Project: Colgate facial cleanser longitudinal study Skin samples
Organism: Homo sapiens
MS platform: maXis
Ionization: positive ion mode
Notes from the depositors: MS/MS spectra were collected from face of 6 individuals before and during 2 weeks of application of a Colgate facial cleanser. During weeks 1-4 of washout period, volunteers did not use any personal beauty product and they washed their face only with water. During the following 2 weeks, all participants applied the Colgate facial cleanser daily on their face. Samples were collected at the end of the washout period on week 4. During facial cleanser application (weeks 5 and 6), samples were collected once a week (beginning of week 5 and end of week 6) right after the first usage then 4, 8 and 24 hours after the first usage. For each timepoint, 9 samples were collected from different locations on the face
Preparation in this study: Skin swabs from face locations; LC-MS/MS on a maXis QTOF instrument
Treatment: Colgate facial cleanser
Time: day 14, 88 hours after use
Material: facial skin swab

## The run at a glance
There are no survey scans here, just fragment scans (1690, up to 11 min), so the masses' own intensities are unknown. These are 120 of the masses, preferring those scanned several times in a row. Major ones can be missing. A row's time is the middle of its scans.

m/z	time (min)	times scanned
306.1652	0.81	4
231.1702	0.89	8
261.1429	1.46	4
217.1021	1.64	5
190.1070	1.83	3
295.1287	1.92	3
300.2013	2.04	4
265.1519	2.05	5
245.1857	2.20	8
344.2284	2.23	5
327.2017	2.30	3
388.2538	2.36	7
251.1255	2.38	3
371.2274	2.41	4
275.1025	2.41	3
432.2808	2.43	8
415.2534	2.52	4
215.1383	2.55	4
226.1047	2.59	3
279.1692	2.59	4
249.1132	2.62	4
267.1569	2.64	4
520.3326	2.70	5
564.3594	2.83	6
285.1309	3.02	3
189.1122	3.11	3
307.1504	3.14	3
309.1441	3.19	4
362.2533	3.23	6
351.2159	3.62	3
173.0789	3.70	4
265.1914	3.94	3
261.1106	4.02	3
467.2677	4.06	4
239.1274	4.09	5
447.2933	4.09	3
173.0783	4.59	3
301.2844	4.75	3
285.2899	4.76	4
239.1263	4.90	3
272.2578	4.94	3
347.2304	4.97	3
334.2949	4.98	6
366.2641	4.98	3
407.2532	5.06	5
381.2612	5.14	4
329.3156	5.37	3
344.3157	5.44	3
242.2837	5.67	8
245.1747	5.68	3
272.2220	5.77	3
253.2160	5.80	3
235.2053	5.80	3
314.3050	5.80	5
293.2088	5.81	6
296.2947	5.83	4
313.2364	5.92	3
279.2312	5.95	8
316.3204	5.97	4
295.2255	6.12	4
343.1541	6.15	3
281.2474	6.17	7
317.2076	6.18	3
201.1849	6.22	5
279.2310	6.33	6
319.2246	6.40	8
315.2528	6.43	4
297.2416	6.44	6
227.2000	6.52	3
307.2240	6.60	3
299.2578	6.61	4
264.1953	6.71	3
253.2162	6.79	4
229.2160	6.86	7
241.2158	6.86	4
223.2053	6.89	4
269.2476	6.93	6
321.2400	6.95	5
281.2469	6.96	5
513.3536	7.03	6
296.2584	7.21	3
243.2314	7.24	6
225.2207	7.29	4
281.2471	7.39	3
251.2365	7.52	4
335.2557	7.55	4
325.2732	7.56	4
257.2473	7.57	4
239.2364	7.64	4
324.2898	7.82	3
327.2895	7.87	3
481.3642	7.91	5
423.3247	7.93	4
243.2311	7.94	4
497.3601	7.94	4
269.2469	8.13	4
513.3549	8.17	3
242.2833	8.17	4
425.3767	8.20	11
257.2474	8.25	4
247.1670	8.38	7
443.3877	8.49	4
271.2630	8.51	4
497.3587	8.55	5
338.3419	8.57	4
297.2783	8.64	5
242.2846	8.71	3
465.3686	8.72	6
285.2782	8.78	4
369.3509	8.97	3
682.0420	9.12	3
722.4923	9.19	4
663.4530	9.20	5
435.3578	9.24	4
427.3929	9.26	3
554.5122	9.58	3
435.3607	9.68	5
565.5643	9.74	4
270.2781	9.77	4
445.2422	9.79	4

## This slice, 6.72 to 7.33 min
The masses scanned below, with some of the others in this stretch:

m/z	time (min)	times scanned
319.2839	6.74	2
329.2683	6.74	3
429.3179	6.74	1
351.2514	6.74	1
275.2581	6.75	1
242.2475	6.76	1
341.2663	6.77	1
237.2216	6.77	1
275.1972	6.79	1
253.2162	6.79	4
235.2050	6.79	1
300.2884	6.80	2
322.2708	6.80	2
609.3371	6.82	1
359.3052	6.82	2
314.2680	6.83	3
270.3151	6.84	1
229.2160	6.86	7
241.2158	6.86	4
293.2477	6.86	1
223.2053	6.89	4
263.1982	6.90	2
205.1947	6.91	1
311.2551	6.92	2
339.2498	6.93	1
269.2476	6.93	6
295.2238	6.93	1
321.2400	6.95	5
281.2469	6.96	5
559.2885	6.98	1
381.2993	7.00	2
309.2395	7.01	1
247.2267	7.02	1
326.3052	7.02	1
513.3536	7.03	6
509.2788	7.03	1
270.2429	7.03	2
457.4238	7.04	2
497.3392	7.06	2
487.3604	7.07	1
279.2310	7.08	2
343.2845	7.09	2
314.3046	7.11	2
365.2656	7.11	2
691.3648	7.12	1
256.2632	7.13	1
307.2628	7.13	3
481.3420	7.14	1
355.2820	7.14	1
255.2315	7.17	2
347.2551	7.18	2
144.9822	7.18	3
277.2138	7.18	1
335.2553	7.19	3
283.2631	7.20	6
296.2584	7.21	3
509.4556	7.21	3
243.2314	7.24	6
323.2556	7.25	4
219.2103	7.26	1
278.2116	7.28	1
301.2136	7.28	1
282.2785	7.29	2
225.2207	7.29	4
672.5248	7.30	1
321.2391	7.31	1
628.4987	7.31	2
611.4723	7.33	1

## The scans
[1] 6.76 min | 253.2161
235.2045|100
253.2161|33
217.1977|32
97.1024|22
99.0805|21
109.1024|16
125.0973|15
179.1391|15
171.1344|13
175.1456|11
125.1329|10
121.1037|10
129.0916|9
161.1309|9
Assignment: C16H29O2+; most likely C16H28O2 as [M+H]+. No structure assigned. This scan alone may not settle the call. Confidence 0.77.
Peak formulas, by exact mass:
  99.0805: C6H11O+
  125.1329: C9H17+
  129.0916: C7H13O2+
  235.2045: C16H27O+ loss of H2O
  253.2161: C16H29O2+ precursor

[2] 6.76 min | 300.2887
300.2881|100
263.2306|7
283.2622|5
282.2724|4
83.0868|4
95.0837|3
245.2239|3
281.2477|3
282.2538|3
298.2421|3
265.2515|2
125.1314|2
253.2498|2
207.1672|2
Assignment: Ion formula C18H38NO2+; adduct and structure open.

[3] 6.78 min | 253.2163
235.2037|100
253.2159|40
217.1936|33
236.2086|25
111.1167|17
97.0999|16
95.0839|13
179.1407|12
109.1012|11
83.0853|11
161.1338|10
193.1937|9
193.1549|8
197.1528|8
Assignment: Ion formula C16H29O2+; adduct and structure open. Confidence 0.99.
Peak formulas, by exact mass:
  83.0853: C6H11+
  97.0999: C7H13+
  109.1012: C8H13+
  111.1167: C8H15+
  193.1937: C14H25+ loss of C2H4O2
  197.1528: C12H21O2+ loss of C4H8
  217.1936: C16H25+ loss of 2 H2O
  235.2037: C16H27O+ loss of H2O
  253.2159: C16H29O2+ precursor

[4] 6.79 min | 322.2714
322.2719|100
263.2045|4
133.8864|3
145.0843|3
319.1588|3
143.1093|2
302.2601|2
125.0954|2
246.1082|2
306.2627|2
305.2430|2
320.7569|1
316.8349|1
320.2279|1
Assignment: Best ion formula, uncertain: C20H36NO2+. This scan alone may not settle the call.

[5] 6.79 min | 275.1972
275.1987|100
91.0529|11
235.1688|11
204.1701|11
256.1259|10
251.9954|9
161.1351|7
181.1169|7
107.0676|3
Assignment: Elutes with scan 1, and together they fit one molecule, C16H28O2, as [M+H]+ there and [M+Na]+ here. So this ion is probably C16H28NaO2+.

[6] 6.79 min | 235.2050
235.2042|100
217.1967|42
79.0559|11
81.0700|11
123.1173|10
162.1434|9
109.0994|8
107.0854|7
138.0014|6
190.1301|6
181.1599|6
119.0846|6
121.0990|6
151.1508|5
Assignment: Ion formula C16H27O+; adduct and structure open.

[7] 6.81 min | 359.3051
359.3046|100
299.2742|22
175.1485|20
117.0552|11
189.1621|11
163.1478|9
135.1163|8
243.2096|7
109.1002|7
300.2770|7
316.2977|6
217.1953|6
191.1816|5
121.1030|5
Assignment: C23H39N2O+; most likely C23H38N2O as [M+H]+. No structure assigned. Confidence 0.81.
Peak formulas, by exact mass:
  109.1002: C8H13+
  135.1163: C10H15+
  163.1478: C12H19+
  175.1485: C13H19+
  189.1621: C14H21+
  217.1953: C16H25+
  243.2096: C18H27+
  299.2742: C22H35+ loss of CH4N2O
  316.2977: C22H38N+ loss of HNCO

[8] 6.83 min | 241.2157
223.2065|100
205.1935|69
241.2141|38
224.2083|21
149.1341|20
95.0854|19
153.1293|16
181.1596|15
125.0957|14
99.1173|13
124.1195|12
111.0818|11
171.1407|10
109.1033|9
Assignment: C15H29O2+; most likely C15H28O2 as [M+H]+. No structure assigned. Confidence 0.91.
Peak formulas, by exact mass:
  95.0854: C7H11+
  99.1173: C7H15+
  125.0957: C8H13O+
  181.1596: C12H21O+ loss of C3H8O
  205.1935: C15H25+ loss of 2 H2O
  223.2065: C15H27O+ loss of H2O
  241.2141: C15H29O2+ precursor

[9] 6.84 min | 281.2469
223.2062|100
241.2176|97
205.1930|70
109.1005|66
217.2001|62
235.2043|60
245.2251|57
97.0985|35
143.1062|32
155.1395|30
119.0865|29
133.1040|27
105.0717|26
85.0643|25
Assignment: Ion formula C18H33O2+; adduct and structure open. Confidence 0.98.
Peak formulas, by exact mass:
  85.0643: C5H9O+
  109.1005: C8H13+
  119.0865: C9H11+
  143.1062: C8H15O2+
  223.2062: C15H27O+ loss of C3H6O
  235.2043: C16H27O+ loss of C2H6O
  241.2176: C15H29O2+ loss of C3H4
  245.2251: C18H29+ loss of 2 H2O

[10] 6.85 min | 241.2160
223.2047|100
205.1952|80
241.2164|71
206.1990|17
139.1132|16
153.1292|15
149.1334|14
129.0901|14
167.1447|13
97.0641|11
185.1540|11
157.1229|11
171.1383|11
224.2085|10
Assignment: C15H29O2+; most likely C15H28O2 as [M+H]+. No structure assigned. Confidence 0.94.
Peak formulas, by exact mass:
  97.0641: C6H9O+
  129.0901: C7H13O2+
  157.1229: C9H17O2+ loss of C6H12
  171.1383: C10H19O2+ loss of C5H10
  185.1540: C11H21O2+ loss of C4H8
  205.1952: C15H25+ loss of 2 H2O
  223.2047: C15H27O+ loss of H2O
  241.2164: C15H29O2+ precursor

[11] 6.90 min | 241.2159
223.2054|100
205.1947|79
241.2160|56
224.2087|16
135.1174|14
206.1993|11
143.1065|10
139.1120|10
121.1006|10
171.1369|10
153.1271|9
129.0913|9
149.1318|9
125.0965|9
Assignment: Ion formula C15H29O2+; adduct and structure open. Possibly formed in the source. Confidence 1.00.
Peak formulas, by exact mass:
  121.1006: C9H13+
  125.0965: C8H13O+
  129.0913: C7H13O2+
  139.1120: C9H15O+
  143.1065: C8H15O2+ loss of C7H14
  153.1271: C10H17O+ loss of C5H12O
  171.1369: C10H19O2+ loss of C5H10
  205.1947: C15H25+ loss of 2 H2O
  223.2054: C15H27O+ loss of H2O
  241.2160: C15H29O2+ precursor

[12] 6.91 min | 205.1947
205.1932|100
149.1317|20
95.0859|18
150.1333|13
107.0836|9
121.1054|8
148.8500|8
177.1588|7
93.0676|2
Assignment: Comes out with scan 8, and the two masses fit one molecule, C15H28O2, as [M+H]+ there and [M+H-2H2O]+ here. That would make the ion C15H25+.

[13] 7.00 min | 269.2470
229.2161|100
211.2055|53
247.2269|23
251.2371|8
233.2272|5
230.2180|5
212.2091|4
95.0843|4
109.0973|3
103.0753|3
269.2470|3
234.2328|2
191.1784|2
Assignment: Ion formula C17H33O2+; adduct and structure open. Confidence 0.99. Class: Fatty Acyls.
Peak formulas, by exact mass:
  211.2055: C14H27O+ loss of C3H6O
  229.2161: C14H29O2+ loss of C3H4
  233.2272: C17H29+ loss of 2 H2O
  251.2371: C17H31O+ loss of H2O
  269.2470: C17H33O2+ precursor

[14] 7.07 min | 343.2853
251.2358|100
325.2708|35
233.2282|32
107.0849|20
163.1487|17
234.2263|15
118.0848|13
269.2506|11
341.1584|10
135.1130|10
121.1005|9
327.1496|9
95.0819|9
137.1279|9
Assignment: Probably MG 17:1, C20H38O4, as [M+H]+. Confidence 0.75.
Peak formulas, by exact mass:
  107.0849: C8H11+
  121.1005: C9H13+
  163.1487: C12H19+
  251.2358: C17H31O+ loss of C3H8O3
  325.2708: C20H37O3+ loss of H2O

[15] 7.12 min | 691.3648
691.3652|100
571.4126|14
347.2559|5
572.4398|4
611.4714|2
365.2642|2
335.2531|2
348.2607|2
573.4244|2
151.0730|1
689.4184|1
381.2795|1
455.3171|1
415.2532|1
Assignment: Best ion formula, uncertain: C35H56NaO12+. This scan alone may not settle the call.

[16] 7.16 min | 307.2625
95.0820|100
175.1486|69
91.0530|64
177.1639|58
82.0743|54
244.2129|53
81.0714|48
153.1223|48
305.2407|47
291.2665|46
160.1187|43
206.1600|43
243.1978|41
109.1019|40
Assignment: Best ion formula, uncertain: C20H35O2+.

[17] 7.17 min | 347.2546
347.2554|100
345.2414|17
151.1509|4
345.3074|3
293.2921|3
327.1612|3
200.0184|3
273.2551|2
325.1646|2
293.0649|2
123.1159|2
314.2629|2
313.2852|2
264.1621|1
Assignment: Ion formula C20H36NaO3+; adduct and structure open. This ion alone may not settle the call.

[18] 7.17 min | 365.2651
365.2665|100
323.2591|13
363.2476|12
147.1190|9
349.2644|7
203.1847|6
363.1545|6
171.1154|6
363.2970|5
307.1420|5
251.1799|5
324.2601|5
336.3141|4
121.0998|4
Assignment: Elutes with scan 14, and together they fit one molecule, C20H38O4, as [M+H]+ there and [M+Na]+ here. So this ion is probably C20H38NaO4+.

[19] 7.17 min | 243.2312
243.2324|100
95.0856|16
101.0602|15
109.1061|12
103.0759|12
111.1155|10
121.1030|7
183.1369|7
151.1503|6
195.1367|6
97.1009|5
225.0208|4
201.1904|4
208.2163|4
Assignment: Ion formula C15H31O2+; adduct and structure open. Confidence 0.95. Class: Fatty Acyls. Possibly formed in the source.
Peak formulas, by exact mass:
  95.0856: C7H11+
  97.1009: C7H13+
  101.0602: C5H9O2+
  103.0759: C5H11O2+
  111.1155: C8H15+
  243.2324: C15H31O2+ precursor

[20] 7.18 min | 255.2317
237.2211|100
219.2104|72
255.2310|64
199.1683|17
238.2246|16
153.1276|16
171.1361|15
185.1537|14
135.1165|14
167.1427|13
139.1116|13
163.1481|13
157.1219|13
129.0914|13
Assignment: Ion formula C16H31O2+; adduct and structure open. Confidence 1.00.
Peak formulas, by exact mass:
  129.0914: C7H13O2+
  135.1165: C10H15+
  139.1116: C9H15O+
  153.1276: C10H17O+
  157.1219: C9H17O2+ loss of C7H14
  167.1427: C11H19O+ loss of C5H12O
  185.1537: C11H21O2+ loss of C5H10
  199.1683: C12H23O2+ loss of C4H8
  219.2104: C16H27+ loss of 2 H2O
  237.2211: C16H29O+ loss of H2O
  255.2310: C16H31O2+ precursor

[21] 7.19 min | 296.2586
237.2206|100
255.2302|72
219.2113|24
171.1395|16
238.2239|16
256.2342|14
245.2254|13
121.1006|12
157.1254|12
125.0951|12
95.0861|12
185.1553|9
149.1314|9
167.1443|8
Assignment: Best ion formula, uncertain: C18H34NO2+. This scan alone may not settle the call. Confidence 0.82.
Peak formulas, by exact mass:
  95.0861: C7H11+
  121.1006: C9H13+
  125.0951: C8H13O+
  149.1314: C11H17+
  219.2113: C16H27+ loss of C2H7NO2
  237.2206: C16H29O+ loss of C2H5NO
  255.2302: C16H31O2+ loss of C2H3N

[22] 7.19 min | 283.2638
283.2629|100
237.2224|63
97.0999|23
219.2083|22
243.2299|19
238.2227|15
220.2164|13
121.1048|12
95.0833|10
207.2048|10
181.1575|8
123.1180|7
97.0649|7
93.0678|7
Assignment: Probably FA 16:1 ethyl ester, C18H34O2, as [M+H]+. Confidence 0.75.
Peak formulas, by exact mass:
  97.0649: C6H9O+
  97.0999: C7H13+
  123.1180: C9H15+
  181.1575: C12H21O+
  237.2224: C16H29O+ loss of C2H6O
  243.2299: C15H31O2+ loss of C3H4
  283.2629: C18H35O2+ precursor

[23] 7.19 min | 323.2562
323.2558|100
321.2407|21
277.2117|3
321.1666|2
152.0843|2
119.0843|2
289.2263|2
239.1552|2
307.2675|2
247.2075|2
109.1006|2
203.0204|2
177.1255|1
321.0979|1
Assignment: Ion formula C20H35O3+; adduct and structure open. This scan alone may not settle the call.

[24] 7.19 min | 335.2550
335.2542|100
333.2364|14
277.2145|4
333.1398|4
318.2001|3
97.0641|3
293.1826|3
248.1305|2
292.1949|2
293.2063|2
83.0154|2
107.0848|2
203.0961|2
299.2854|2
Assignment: Ion formula C19H36NaO3+; adduct and structure open. This ion alone may not settle the call.

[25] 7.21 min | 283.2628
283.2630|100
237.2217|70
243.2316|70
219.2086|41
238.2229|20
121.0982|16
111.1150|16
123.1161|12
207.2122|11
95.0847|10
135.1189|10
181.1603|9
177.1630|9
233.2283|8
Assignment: Ion formula C18H35O2+; adduct and structure open. Confidence 1.00.
Peak formulas, by exact mass:
  95.0847: C7H11+
  123.1161: C9H15+
  219.2086: C16H27+
  237.2217: C16H29O+ loss of C2H6O
  243.2316: C15H31O2+ loss of C3H4
  283.2630: C18H35O2+ precursor

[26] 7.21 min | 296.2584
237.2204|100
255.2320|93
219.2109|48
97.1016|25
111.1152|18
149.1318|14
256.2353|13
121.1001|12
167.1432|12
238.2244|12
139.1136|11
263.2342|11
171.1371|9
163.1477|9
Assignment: Best ion formula, uncertain: C18H34NO2+. This scan alone may not settle the call. Confidence 0.82.
Peak formulas, by exact mass:
  97.1016: C7H13+
  121.1001: C9H13+
  149.1318: C11H17+
  163.1477: C12H19+
  167.1432: C11H19O+
  171.1371: C10H19O2+
  219.2109: C16H27+ loss of C2H7NO2
  237.2204: C16H29O+ loss of C2H5NO
  255.2320: C16H31O2+ loss of C2H3N

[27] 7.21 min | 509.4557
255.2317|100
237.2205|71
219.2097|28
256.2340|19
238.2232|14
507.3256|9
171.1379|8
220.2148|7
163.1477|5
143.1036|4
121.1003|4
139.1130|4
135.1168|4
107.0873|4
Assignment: Ion formula C32H61O4+; adduct and structure open. Confidence 1.00.
Peak formulas, by exact mass:
  121.1003: C9H13+
  163.1477: C12H19+
  171.1379: C10H19O2+
  219.2097: C16H27+
  237.2205: C16H29O+
  255.2317: C16H31O2+

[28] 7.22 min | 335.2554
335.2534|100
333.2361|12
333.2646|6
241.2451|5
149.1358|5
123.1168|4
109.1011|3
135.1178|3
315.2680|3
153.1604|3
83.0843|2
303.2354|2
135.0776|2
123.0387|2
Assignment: By mass alone: 135.1178 C10H15+, 123.1168 C9H15+, 109.1011 C8H13+, 83.0843 C6H11+.

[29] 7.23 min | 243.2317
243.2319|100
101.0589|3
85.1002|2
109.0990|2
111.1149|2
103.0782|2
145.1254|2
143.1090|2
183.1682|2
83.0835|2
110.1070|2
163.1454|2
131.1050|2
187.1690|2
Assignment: Ion formula C15H31O2+; adduct and structure open. Possibly formed in the source.

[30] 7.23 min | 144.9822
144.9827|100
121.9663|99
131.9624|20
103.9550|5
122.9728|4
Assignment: Likely inorganic or metal-containing ion. Confidence 0.80.

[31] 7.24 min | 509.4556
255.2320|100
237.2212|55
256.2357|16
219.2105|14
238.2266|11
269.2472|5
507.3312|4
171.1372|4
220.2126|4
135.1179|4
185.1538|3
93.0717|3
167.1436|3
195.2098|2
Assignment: Ion formula C32H61O4+; adduct and structure open. Confidence 1.00.
Peak formulas, by exact mass:
  171.1372: C10H19O2+
  219.2105: C16H27+
  237.2212: C16H29O+
  255.2320: C16H31O2+
  269.2472: C17H33O2+

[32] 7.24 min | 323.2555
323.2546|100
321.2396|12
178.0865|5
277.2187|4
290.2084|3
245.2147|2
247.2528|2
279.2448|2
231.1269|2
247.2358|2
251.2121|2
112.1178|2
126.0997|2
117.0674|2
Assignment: Ion formula C20H35O3+; adduct and structure open. This scan alone may not settle the call.

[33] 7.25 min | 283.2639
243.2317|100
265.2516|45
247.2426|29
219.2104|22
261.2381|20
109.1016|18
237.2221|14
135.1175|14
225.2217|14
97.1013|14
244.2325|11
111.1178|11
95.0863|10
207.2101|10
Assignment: Ion formula C18H35O2+; adduct and structure open. Confidence 1.00. Class: Fatty Acyls.
Peak formulas, by exact mass:
  95.0863: C7H11+
  97.1013: C7H13+
  109.1016: C8H13+
  111.1178: C8H15+
  135.1175: C10H15+
  207.2101: C15H27+ loss of C3H8O2
  219.2104: C16H27+
  225.2217: C15H29O+ loss of C3H6O
  237.2221: C16H29O+ loss of C2H6O
  243.2317: C15H31O2+ loss of C3H4
  247.2426: C18H31+ loss of 2 H2O
  265.2516: C18H33O+ loss of H2O

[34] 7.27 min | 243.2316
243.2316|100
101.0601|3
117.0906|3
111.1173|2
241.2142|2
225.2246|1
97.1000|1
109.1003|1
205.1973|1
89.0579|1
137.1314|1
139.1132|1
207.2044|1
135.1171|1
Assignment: C15H31O2+; most likely C15H30O2 as [M+H]+. No structure assigned.

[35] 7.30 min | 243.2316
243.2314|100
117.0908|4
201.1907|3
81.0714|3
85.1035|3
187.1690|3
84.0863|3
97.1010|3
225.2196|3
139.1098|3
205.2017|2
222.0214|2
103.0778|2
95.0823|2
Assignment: C15H31O2+; most likely C15H30O2 as [M+H]+. No structure assigned.

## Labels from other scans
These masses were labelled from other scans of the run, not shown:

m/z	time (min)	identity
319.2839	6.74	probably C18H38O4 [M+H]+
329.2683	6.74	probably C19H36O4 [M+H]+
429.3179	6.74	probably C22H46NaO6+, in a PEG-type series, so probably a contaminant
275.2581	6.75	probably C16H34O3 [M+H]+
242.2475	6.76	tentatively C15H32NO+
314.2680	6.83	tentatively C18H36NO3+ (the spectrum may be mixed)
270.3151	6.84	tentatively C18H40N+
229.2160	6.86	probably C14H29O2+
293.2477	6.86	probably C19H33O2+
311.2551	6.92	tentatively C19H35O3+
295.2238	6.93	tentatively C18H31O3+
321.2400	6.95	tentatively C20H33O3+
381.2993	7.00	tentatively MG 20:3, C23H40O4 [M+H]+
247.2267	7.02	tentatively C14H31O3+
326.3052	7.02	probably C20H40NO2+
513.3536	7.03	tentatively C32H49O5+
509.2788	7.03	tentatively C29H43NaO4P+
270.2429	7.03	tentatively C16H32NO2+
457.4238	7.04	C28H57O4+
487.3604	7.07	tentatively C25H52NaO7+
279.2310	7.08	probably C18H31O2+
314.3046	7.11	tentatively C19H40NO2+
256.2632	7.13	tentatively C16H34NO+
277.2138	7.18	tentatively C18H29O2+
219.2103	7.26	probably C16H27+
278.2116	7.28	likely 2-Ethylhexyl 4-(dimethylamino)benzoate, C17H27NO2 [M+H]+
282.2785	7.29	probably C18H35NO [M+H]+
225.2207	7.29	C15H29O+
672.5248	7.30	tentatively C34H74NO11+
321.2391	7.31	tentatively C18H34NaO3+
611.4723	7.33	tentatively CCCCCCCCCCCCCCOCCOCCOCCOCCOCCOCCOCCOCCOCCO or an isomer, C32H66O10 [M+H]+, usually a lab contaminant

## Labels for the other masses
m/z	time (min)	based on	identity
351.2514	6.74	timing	probably [M+Na]+ of the molecule that gives 329.2683 (C19H36O4)
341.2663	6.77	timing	probably [M+Na]+ of the molecule that gives 319.2839 (C18H38O4)
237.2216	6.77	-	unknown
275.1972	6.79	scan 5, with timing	probably [M+Na]+ of the molecule that gives 253.2162 (C16H28O2), in a PEG-type series, so probably a contaminant
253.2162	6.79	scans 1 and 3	probably C16H28O2 [M+H]+, in a PEG-type series, so probably a contaminant
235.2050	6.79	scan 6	probably C16H27O+
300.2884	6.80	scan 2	probably C18H38NO2+
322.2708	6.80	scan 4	tentatively C20H36NO2+
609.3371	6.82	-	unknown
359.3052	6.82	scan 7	probably C23H38N2O [M+H]+
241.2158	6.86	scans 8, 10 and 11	probably C15H28O2 [M+H]+
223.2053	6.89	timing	probably [M+H-H2O]+ of the molecule that gives 241.2158 (C15H28O2)
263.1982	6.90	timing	probably [M+Na]+ of the molecule that gives 241.2158 (C15H28O2)
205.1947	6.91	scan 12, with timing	probably [M+H-2H2O]+ of the molecule that gives 241.2158 (C15H28O2)
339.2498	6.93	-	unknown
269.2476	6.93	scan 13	C17H33O2+
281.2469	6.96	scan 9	C18H33O2+
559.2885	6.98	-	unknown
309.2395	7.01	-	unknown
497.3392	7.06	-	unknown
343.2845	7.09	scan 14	likely MG 17:1, C20H38O4 [M+H]+
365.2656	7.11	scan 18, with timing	probably [M+Na]+ of the molecule that gives 343.2845 (likely MG 17:1)
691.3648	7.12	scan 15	tentatively C35H56NaO12+
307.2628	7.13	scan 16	tentatively C20H35O2+
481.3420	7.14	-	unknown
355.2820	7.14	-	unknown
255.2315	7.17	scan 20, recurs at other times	C16H31O2+ (perhaps background, or a peak's tail)
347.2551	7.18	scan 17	probably C20H36NaO3+
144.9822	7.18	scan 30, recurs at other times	probably an inorganic or metal-containing ion (perhaps background, or a peak's tail)
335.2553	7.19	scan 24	probably C19H36NaO3+
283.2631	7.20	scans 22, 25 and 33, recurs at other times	likely FA 16:1 ethyl ester, C18H34O2 [M+H]+ (perhaps background, or a peak's tail)
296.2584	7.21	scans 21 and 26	tentatively C18H34NO2+
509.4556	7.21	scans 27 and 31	C32H61O4+
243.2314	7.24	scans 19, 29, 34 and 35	probably C15H30O2 [M+H]+
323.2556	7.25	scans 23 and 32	probably C20H35O3+
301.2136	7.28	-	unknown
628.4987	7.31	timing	probably [M+NH4]+ of the molecule that gives 611.4723 (tentatively CCCCCCCCCCCCCCOCCOCCOCCOCCOCCOCCOCCOCCOCCO or an isomer), usually a lab contaminant

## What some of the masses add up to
- At 6.74 min, 2 masses probably come from one molecule, C18H38O4: 319.2839 [M+H]+ and 341.2663 [M+Na]+.
- At 6.74 min, 2 masses probably come from one molecule, C19H36O4: 329.2683 [M+H]+ and 351.2514 [M+Na]+.
- At 6.79 min, 2 masses probably come from one molecule, C16H28O2, in a PEG-type series, so probably a contaminant: 253.2162 [M+H]+ and 275.1972 [M+Na]+.
- At 6.86 min, 4 masses probably come from one molecule, C15H28O2: 241.2158 [M+H]+, 263.1982 [M+Na]+, 223.2053 [M+H-H2O]+ and 205.1947 [M+H-2H2O]+.
- At 7.09 min, 2 masses probably come from one molecule, likely MG 17:1 (C20H38O4): 343.2845 [M+H]+ and 365.2656 [M+Na]+.
- At 7.33 min, 2 masses probably come from one molecule, tentatively CCCCCCCCCCCCCCOCCOCCOCCOCCOCCOCCOCCOCCOCCO or an isomer (C32H66O10), usually a lab contaminant: 611.4723 [M+H]+ and 628.4987 [M+NH4]+.